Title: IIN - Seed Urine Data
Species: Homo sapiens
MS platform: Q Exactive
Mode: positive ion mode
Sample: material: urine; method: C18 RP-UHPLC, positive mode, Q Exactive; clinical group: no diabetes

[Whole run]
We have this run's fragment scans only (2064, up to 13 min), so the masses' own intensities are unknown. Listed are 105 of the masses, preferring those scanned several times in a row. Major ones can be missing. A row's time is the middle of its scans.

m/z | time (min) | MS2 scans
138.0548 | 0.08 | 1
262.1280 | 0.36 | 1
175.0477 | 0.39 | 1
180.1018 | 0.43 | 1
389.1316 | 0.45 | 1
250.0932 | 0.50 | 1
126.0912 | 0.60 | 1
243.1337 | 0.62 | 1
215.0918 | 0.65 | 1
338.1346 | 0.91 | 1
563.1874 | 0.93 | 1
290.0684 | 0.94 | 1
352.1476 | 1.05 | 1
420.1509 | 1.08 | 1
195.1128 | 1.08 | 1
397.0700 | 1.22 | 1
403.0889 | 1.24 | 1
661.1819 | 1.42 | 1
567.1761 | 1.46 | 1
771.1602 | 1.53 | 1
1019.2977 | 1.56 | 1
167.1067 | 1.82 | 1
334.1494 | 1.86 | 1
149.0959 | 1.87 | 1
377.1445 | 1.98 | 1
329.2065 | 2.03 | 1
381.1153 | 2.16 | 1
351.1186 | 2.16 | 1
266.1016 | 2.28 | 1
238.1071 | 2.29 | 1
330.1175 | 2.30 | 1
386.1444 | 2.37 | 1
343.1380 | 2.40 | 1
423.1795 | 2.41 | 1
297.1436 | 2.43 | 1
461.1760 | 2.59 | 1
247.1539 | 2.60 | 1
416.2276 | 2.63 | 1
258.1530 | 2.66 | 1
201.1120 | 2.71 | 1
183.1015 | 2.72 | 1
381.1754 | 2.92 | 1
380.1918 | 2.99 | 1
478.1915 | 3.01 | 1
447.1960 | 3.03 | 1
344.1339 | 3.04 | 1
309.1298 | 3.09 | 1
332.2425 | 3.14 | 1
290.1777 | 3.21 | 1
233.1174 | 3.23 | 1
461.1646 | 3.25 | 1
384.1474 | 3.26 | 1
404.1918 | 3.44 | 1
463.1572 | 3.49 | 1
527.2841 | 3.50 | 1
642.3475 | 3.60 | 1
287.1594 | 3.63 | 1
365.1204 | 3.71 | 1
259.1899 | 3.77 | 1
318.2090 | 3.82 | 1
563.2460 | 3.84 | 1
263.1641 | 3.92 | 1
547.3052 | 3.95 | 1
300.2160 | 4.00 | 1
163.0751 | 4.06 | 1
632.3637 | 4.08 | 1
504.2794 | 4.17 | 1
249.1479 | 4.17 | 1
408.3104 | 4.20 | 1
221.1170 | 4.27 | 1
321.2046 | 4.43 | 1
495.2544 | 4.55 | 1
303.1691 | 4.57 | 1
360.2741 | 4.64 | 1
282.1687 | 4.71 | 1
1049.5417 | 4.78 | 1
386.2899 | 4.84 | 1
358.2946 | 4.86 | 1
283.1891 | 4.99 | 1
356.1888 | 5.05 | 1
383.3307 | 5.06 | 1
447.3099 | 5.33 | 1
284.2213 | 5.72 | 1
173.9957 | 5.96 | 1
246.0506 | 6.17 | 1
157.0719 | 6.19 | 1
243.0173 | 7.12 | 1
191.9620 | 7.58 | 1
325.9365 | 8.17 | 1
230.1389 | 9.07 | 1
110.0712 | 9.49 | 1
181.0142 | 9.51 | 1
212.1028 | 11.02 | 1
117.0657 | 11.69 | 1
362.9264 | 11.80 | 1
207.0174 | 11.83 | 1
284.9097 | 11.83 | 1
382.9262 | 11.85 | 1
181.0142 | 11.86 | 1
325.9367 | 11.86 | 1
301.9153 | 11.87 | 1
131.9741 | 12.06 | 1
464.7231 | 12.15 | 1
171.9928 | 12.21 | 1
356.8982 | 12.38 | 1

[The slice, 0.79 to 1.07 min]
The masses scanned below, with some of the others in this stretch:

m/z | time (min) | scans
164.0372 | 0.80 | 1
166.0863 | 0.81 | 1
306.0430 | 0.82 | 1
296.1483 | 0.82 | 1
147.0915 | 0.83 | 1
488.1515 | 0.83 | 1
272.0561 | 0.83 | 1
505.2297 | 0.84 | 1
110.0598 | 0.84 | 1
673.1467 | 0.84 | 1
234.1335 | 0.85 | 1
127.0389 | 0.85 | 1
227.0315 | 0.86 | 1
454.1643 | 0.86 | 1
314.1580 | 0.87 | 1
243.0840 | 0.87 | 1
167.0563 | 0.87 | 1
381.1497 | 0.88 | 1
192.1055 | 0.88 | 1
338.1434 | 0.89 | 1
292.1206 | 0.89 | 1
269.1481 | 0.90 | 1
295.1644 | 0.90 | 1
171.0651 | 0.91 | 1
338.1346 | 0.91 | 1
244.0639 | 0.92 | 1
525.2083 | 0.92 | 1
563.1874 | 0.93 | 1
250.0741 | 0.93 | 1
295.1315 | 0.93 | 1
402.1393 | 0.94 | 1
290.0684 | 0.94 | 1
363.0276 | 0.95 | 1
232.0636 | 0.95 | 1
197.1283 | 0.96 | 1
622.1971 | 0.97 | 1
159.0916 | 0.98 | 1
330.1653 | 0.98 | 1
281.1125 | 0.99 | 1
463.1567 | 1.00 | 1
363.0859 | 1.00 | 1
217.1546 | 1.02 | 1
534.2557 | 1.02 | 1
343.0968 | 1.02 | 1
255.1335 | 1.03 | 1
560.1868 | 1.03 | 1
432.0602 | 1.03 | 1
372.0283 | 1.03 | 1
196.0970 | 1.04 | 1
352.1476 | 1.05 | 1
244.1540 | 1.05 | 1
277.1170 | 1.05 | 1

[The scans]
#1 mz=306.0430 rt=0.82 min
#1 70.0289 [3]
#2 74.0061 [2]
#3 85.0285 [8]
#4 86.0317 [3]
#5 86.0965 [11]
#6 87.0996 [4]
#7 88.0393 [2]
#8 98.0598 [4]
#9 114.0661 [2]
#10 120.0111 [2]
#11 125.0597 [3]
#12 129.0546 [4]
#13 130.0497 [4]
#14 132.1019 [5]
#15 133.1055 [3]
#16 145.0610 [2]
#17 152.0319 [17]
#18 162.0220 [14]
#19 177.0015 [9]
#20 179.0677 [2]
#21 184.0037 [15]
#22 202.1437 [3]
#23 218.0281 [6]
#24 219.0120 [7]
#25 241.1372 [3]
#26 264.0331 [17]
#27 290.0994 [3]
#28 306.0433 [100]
Tentative composition C9H17NNaO5S2+. Another ion of the same compound would help confirm this. Confidence 0.52.
Peaks:
  m/z 70.0289 C3H4NO+
  m/z 74.0061 C2H4NS+
  m/z 85.0285 C4H5O2+
  m/z 86.0965 C5H12N+
  m/z 88.0393 C3H6NO2+
  m/z 98.0598 C5H8NO+
  m/z 120.0111 C3H6NO2S+
  m/z 125.0597 C7H9O2+
  m/z 129.0546 C6H9O3+
  m/z 130.0497 C5H8NO3+
  m/z 132.1019 C6H14NO2+
  m/z 152.0319 C5H7NNaO3+
  m/z 162.0220 C5H8NO3S+
  m/z 177.0015 C4H10NaO2S2+
  m/z 179.0677 C8H12NaO3+
  m/z 184.0037 C5H7NNaO3S+
  m/z 218.0281 C6H13NNaO2S2+
  m/z 219.0120 C6H12NaO3S2+
  m/z 264.0331 C7H15NNaO4S2+
  m/z 306.0433 precursor

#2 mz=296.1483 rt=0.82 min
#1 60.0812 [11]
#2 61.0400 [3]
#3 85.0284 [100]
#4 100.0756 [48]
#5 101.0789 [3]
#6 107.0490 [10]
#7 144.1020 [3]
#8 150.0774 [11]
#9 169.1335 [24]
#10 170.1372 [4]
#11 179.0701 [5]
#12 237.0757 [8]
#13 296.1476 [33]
Likely formula C15H21NO5 ([M+H]+, ion C15H22NO5+). Confidence 0.86.
Chance of each structure for C15H21NO5 [M+H]+:
  4-hydroxyphenylacetoylcarnitine, C[N+](C)(C)CC(CC(=O)[O-])OC(=O)Cc1ccc(O)cc1 26%
  none of these 74%
Peaks:
  m/z 60.0812 C3H10N+
  m/z 85.0284 C4H5O2+
  m/z 100.0756 C5H10NO+
  m/z 107.0490 C7H7O+
  m/z 179.0701 C10H11O3+
  m/z 237.0757 C12H13O5+
  m/z 296.1476 precursor

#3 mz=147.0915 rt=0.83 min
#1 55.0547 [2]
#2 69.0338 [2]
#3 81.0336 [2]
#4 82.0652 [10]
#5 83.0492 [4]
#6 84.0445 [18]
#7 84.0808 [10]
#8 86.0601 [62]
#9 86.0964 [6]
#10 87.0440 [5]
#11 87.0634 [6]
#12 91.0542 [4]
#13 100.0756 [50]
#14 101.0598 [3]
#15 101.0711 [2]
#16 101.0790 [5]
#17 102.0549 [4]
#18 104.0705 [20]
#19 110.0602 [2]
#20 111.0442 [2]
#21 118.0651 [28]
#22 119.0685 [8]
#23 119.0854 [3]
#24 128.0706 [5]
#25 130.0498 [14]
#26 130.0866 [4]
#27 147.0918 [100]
Tentative composition C9H11N2+. A better scan would help confirm this.

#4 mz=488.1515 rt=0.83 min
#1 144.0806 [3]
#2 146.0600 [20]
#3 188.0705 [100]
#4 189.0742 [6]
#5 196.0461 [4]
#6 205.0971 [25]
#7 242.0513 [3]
No formula scored well. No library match.

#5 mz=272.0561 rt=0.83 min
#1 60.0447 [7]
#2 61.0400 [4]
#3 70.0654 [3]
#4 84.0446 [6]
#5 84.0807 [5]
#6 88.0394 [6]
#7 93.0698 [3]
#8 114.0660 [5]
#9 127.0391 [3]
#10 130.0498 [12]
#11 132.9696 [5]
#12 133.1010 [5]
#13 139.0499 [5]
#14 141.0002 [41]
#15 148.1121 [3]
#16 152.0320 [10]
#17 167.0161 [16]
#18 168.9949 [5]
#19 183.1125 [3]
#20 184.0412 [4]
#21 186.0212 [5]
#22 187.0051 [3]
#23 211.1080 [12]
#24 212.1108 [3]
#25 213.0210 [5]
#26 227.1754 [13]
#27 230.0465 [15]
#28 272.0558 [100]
Tentative composition C9H15NNaO5S+. A better scan would help confirm this. Confidence 0.73.
Peaks:
  m/z 60.0447 C2H6NO+
  m/z 70.0654 C4H8N+
  m/z 84.0446 C4H6NO+
  m/z 84.0807 C5H10N+
  m/z 88.0394 C3H6NO2+
  m/z 93.0698 C7H9+
  m/z 127.0391 C6H7O3+
  m/z 130.0498 C5H8NO3+
  m/z 141.0002 C6H5O2S+
  m/z 152.0320 C5H7NNaO3+
  m/z 167.0161 C8H7O2S+
  m/z 168.9949 C7H5O3S+
  m/z 186.0212 C7H8NO3S+
  m/z 187.0051 C7H7O4S+
  m/z 213.0210 C9H9O4S+
  m/z 230.0465 C7H13NNaO4S+
  m/z 272.0558 precursor

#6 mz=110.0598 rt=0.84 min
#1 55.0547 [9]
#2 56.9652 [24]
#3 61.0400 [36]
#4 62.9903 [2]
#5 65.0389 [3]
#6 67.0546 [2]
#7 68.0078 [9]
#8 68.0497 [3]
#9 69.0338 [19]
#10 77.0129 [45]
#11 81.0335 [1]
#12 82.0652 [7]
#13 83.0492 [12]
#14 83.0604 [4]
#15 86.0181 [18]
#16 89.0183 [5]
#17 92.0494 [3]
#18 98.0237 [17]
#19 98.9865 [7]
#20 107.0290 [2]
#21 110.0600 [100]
Tentative composition C6H8NO+. Some main peaks are unassigned, so the spectrum may be mixed.

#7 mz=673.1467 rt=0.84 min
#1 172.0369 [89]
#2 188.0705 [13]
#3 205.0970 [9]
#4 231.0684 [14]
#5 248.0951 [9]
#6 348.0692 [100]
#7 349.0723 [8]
Tentative composition C28H30N2NaO16+. Another ion of the same compound would help confirm this. Confidence 0.53.
Peaks:
  m/z 172.0369 C8H7NNaO2+
  m/z 188.0705 C11H10NO2+
  m/z 205.0970 C11H13N2O2+
  m/z 231.0684 C16H9NO+•
  m/z 348.0692 C14H15NNaO8+

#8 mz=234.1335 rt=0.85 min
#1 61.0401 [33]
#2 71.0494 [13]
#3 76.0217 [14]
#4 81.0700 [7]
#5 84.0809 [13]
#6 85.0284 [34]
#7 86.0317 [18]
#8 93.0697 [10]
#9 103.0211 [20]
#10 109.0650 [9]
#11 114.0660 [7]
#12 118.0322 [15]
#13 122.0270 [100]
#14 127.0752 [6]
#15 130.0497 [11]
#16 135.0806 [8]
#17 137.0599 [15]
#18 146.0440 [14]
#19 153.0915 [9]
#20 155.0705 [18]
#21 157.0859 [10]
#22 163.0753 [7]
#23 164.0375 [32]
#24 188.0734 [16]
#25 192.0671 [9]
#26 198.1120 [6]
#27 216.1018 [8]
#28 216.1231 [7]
Composition C10H20NO5+; not identified further. A better scan would help confirm this. Some main peaks are unassigned, so the spectrum may be mixed.

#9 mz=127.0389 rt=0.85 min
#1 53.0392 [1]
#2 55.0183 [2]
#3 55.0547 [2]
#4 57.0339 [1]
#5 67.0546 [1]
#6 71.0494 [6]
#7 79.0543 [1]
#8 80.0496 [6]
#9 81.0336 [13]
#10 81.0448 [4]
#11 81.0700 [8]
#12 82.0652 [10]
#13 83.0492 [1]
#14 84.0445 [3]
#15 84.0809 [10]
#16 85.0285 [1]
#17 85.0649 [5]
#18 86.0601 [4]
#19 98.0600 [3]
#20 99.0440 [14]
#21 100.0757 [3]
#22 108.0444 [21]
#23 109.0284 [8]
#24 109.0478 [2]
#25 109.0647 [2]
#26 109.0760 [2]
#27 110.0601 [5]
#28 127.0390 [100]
Losses from the precursor: H2O to 109.0284, CO to 99.0440, CH2O2 to 81.0336. By mass alone: 109.0284 C6H5O2+, 99.0440 C5H7O2+, 85.0285 C4H5O2+, 83.0492 C5H7O+, 81.0448 C4H5N2+, 81.0336 C5H5O+, 79.0543 C6H7+, 71.0494 C4H7O+, 67.0546 C5H7+, 57.0339 C3H5O+, 55.0547 C4H7+, 55.0183 C3H3O+, 53.0392 C4H5+. No formula scored well. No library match.

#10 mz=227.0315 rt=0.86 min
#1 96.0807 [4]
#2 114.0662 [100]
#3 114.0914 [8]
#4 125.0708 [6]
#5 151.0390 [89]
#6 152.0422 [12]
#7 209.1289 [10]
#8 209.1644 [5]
No formula scored well. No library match.

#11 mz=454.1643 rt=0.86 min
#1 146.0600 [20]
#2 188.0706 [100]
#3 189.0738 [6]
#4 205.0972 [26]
Tentative composition C19H25N4O9+. What was isolated is the M+1 isotope of that ion. Confidence 0.56.

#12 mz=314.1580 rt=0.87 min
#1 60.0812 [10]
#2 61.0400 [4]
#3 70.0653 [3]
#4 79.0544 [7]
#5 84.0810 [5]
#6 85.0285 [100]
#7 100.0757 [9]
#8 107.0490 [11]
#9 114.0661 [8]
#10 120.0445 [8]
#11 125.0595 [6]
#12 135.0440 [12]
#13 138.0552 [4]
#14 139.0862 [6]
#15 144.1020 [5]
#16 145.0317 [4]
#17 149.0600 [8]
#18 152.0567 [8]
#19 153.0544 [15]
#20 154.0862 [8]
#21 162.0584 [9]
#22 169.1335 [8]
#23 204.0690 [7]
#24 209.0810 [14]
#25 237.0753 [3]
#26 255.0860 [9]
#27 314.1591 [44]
Likely formula C15H23NO6 ([M+H]+, ion C15H24NO6+). Confidence 0.89. Class: Fatty Acyls.
Peaks:
  m/z 60.0812 C3H10N+
  m/z 79.0544 C6H7+
  m/z 84.0810 C5H10N+
  m/z 85.0285 C4H5O2+
  m/z 100.0757 C5H10NO+
  m/z 107.0490 C7H7O+
  m/z 120.0445 C7H6NO+
  m/z 125.0595 C7H9O2+
  m/z 135.0440 C8H7O2+
  m/z 138.0552 C7H8NO2+
  m/z 144.1020 C7H14NO2+
  m/z 149.0600 C9H9O2+
  m/z 153.0544 C8H9O3+
  m/z 154.0862 C8H12NO2+
  m/z 209.0810 C11H13O4+
  m/z 255.0860 C12H15O6+
  m/z 314.1591 precursor

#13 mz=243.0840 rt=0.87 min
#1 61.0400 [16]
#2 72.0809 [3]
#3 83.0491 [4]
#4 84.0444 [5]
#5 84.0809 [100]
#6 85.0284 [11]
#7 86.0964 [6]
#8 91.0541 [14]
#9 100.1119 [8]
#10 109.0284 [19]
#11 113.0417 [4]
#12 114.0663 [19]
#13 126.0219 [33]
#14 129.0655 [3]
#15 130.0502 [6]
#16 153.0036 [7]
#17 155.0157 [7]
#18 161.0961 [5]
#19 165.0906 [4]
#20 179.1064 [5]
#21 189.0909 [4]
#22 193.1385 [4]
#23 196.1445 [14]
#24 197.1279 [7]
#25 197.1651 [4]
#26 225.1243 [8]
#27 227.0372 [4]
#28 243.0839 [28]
By mass alone: 91.0541 C7H7+, 85.0284 C4H5O2+, 84.0809 C5H10N+. Often a marker: 84.0809 (lysine or pipecolate immonium); isomers are possible. No formula scored well. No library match.

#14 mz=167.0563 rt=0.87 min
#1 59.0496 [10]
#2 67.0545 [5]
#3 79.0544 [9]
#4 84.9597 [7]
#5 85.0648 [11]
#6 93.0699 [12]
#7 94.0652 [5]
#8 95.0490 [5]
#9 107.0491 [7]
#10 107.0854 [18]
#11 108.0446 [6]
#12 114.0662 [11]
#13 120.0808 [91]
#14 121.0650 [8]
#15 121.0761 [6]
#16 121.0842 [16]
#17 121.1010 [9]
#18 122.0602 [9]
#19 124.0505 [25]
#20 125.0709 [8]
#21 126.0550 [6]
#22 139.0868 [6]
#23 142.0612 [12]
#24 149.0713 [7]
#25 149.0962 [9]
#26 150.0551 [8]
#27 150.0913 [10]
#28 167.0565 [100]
Likely formula C6H6N4O2 ([M+H]+, ion C6H7N4O2+).

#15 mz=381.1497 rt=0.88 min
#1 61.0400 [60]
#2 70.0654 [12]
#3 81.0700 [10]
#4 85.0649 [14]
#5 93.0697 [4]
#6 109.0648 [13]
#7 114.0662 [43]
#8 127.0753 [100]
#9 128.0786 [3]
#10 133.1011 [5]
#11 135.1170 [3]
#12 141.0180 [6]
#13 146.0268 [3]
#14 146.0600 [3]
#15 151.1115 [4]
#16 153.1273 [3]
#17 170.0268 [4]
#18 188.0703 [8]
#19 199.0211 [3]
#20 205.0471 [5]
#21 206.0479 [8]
By mass alone: 127.0753 C7H11O2+, 114.0662 C4H8N3O+, 109.0648 C7H9O+, 85.0649 C5H9O+, 81.0700 C6H9+, 70.0654 C4H8N+. No formula scored well. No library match.

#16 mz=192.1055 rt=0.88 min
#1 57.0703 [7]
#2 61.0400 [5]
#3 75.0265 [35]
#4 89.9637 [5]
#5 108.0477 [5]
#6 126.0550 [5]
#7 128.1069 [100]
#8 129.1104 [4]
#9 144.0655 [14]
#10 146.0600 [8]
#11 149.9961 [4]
Tentative composition C8H18NO2S+. Confidence 0.71.
Peaks:
  m/z 57.0703 C4H9+
  m/z 75.0265 C3H7S+
  m/z 108.0477 C3H10NOS+
  m/z 128.1069 C7H14NO+

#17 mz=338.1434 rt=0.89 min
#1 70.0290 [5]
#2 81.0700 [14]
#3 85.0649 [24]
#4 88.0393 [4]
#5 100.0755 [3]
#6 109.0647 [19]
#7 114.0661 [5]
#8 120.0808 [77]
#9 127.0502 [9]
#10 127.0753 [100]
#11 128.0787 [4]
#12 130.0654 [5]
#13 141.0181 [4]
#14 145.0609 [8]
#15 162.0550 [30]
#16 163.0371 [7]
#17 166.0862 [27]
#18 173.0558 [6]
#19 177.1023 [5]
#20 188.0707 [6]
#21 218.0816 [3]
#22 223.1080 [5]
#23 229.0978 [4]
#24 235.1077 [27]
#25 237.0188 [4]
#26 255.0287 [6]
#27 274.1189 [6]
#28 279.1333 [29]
Tentative composition C13H24NO9+. Confidence 0.81.
Peaks:
  m/z 81.0700 C6H9+
  m/z 85.0649 C5H9O+
  m/z 109.0647 C7H9O+
  m/z 127.0753 C7H11O2+
  m/z 141.0181 C6H5O4+
  m/z 162.0550 C9H8NO2+
  m/z 166.0862 C9H12NO2+
  m/z 188.0707 C11H10NO2+

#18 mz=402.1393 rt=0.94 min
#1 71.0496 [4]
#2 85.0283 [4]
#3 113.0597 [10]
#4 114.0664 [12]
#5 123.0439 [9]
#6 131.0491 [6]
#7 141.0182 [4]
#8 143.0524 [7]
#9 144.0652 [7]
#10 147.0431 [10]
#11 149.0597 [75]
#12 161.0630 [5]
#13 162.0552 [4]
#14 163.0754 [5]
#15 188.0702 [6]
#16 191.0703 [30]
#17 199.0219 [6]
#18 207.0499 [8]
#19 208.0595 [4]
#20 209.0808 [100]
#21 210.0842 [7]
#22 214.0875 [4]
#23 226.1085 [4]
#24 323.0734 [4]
Likely formula C17H20O10 ([M+NH4]+, ion C17H24NO10+). Confidence 0.75.
Peaks:
  m/z 85.0283 C4H5O2+
  m/z 113.0597 C6H9O2+
  m/z 123.0439 C7H7O2+
  m/z 131.0491 C9H7O+
  m/z 147.0431 C9H7O2+
  m/z 149.0597 C9H9O2+
  m/z 163.0754 C10H11O2+
  m/z 188.0702 C11H10NO2+
  m/z 191.0703 C11H11O3+
  m/z 207.0499 C7H11O7+
  m/z 208.0595 C10H10NO4+
  m/z 209.0808 C11H13O4+

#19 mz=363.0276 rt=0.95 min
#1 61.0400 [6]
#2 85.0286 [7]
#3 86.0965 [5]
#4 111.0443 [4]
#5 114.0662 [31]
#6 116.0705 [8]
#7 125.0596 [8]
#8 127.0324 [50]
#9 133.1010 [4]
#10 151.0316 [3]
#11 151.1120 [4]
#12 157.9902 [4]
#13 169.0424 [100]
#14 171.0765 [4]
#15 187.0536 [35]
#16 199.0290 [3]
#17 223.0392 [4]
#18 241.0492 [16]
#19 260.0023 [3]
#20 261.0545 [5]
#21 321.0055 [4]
By mass alone: 125.0596 C7H9O2+, 116.0705 C5H10NO2+, 86.0965 C5H12N+, 85.0286 C4H5O2+. No formula scored well. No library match.

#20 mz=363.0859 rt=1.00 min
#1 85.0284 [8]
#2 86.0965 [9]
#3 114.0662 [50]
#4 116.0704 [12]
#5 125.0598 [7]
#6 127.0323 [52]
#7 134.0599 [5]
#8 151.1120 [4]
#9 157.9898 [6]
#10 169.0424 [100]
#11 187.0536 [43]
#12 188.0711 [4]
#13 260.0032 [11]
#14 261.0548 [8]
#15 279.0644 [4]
Losses from the precursor: C6H8O6 to 187.0536. By mass alone: 125.0598 C7H9O2+, 116.0704 C5H10NO2+, 86.0965 C5H12N+, 85.0284 C4H5O2+. No formula scored well. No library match.

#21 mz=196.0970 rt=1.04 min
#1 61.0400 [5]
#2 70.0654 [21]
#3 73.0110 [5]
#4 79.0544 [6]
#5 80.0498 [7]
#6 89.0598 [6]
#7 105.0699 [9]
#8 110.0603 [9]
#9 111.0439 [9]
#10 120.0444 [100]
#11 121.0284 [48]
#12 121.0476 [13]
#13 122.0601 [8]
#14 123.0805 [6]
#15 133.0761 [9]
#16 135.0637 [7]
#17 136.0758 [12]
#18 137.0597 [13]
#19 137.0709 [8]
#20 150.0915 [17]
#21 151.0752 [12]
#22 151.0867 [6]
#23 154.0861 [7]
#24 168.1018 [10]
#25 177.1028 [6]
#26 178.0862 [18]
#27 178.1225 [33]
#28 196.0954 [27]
Likely formula C10H13NO3 ([M+H]+, ion C10H14NO3+). Confidence 0.73.
Chance of each structure for C10H13NO3 [M+H]+:
  Metyrosine, CC(N)(Cc1ccc(O)cc1)C(=O)O 6%
  CC12C(=O)NC(=O)C1(C)C1CCC2O1 4%
  none of these 90%
Peaks:
  m/z 70.0654 C4H8N+
  m/z 79.0544 C6H7+
  m/z 80.0498 C5H6N+
  m/z 89.0598 C4H9O2+
  m/z 105.0699 C8H9+
  m/z 110.0603 C6H8NO+
  m/z 111.0439 C6H7O2+
  m/z 120.0444 C7H6NO+
  m/z 121.0284 C7H5O2+
  m/z 122.0601 C7H8NO+
  m/z 123.0805 C8H11O+
  m/z 136.0758 C8H10NO+
  m/z 137.0597 C8H9O2+
  m/z 150.0915 C9H12NO+
  m/z 151.0752 C9H11O2+
  m/z 154.0861 C8H12NO2+
  m/z 168.1018 C9H14NO2+
  m/z 178.0862 C10H12NO2+
  m/z 196.0954 precursor

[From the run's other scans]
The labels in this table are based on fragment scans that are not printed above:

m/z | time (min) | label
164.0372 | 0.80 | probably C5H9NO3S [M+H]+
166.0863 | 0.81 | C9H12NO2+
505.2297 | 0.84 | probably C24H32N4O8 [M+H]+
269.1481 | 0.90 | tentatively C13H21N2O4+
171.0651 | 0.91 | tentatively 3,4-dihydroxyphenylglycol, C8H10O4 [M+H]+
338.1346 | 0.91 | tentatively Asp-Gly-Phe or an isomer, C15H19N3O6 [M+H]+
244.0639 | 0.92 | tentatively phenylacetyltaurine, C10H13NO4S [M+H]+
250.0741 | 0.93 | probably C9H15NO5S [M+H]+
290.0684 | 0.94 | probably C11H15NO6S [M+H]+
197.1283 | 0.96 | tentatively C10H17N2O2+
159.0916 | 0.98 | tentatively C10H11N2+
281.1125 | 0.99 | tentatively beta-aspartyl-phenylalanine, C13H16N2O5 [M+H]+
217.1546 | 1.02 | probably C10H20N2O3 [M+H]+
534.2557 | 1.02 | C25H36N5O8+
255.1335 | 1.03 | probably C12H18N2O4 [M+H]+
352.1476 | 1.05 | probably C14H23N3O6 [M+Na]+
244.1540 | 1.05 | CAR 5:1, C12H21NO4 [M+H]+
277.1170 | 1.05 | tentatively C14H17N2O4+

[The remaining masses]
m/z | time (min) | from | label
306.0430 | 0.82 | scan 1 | tentatively C9H17NNaO5S2+
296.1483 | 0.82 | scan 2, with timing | probably [M+H-H2O]+ of the molecule that gives 314.1580 (C15H23NO6)
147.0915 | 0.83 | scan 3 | tentatively C9H11N2+
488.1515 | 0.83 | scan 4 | unknown
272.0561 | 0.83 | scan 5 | tentatively C9H15NNaO5S+
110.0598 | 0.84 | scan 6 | tentatively C6H8NO+ (the spectrum may be mixed)
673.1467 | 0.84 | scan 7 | tentatively C28H30N2NaO16+
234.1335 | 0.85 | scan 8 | probably C10H20NO5+ (the spectrum may be mixed)
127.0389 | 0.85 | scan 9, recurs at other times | unknown (perhaps background, or a peak's tail)
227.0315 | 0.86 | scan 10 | unknown
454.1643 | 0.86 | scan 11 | perhaps an isotope peak of C19H25N4O9+
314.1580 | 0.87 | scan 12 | probably C15H23NO6 [M+H]+
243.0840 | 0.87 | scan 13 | unknown
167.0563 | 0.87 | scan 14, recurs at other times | probably C6H6N4O2 [M+H]+ (perhaps background, or a peak's tail)
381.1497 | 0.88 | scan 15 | unknown
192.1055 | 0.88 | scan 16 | tentatively C8H18NO2S+
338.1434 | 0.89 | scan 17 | tentatively C13H24NO9+
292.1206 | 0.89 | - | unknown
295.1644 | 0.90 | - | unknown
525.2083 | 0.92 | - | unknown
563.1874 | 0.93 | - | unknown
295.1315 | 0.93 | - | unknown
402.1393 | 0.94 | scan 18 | probably C17H20O10 [M+NH4]+
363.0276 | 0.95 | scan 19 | unknown
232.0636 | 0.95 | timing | probably [M+H-H2O]+ of the molecule that gives 250.0741 (C9H15NO5S)
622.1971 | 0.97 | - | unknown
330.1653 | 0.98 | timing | probably [M+H]+ of the molecule that gives 352.1476 (C14H23N3O6)
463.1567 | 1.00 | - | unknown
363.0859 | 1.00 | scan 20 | unknown
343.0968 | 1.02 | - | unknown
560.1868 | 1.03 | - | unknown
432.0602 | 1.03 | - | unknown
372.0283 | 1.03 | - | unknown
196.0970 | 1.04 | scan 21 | probably C10H13NO3 [M+H]+

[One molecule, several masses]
- At 0.87 min, 2 masses probably come from one molecule, C15H23NO6: 314.1580 [M+H]+ and 296.1483 [M+H-H2O]+.
- At 0.93 min, 2 masses probably come from one molecule, C9H15NO5S: 250.0741 [M+H]+ and 232.0636 [M+H-H2O]+.
- At 1.05 min, 2 masses probably come from one molecule, C14H23N3O6: 352.1476 [M+Na]+ and 330.1653 [M+H]+.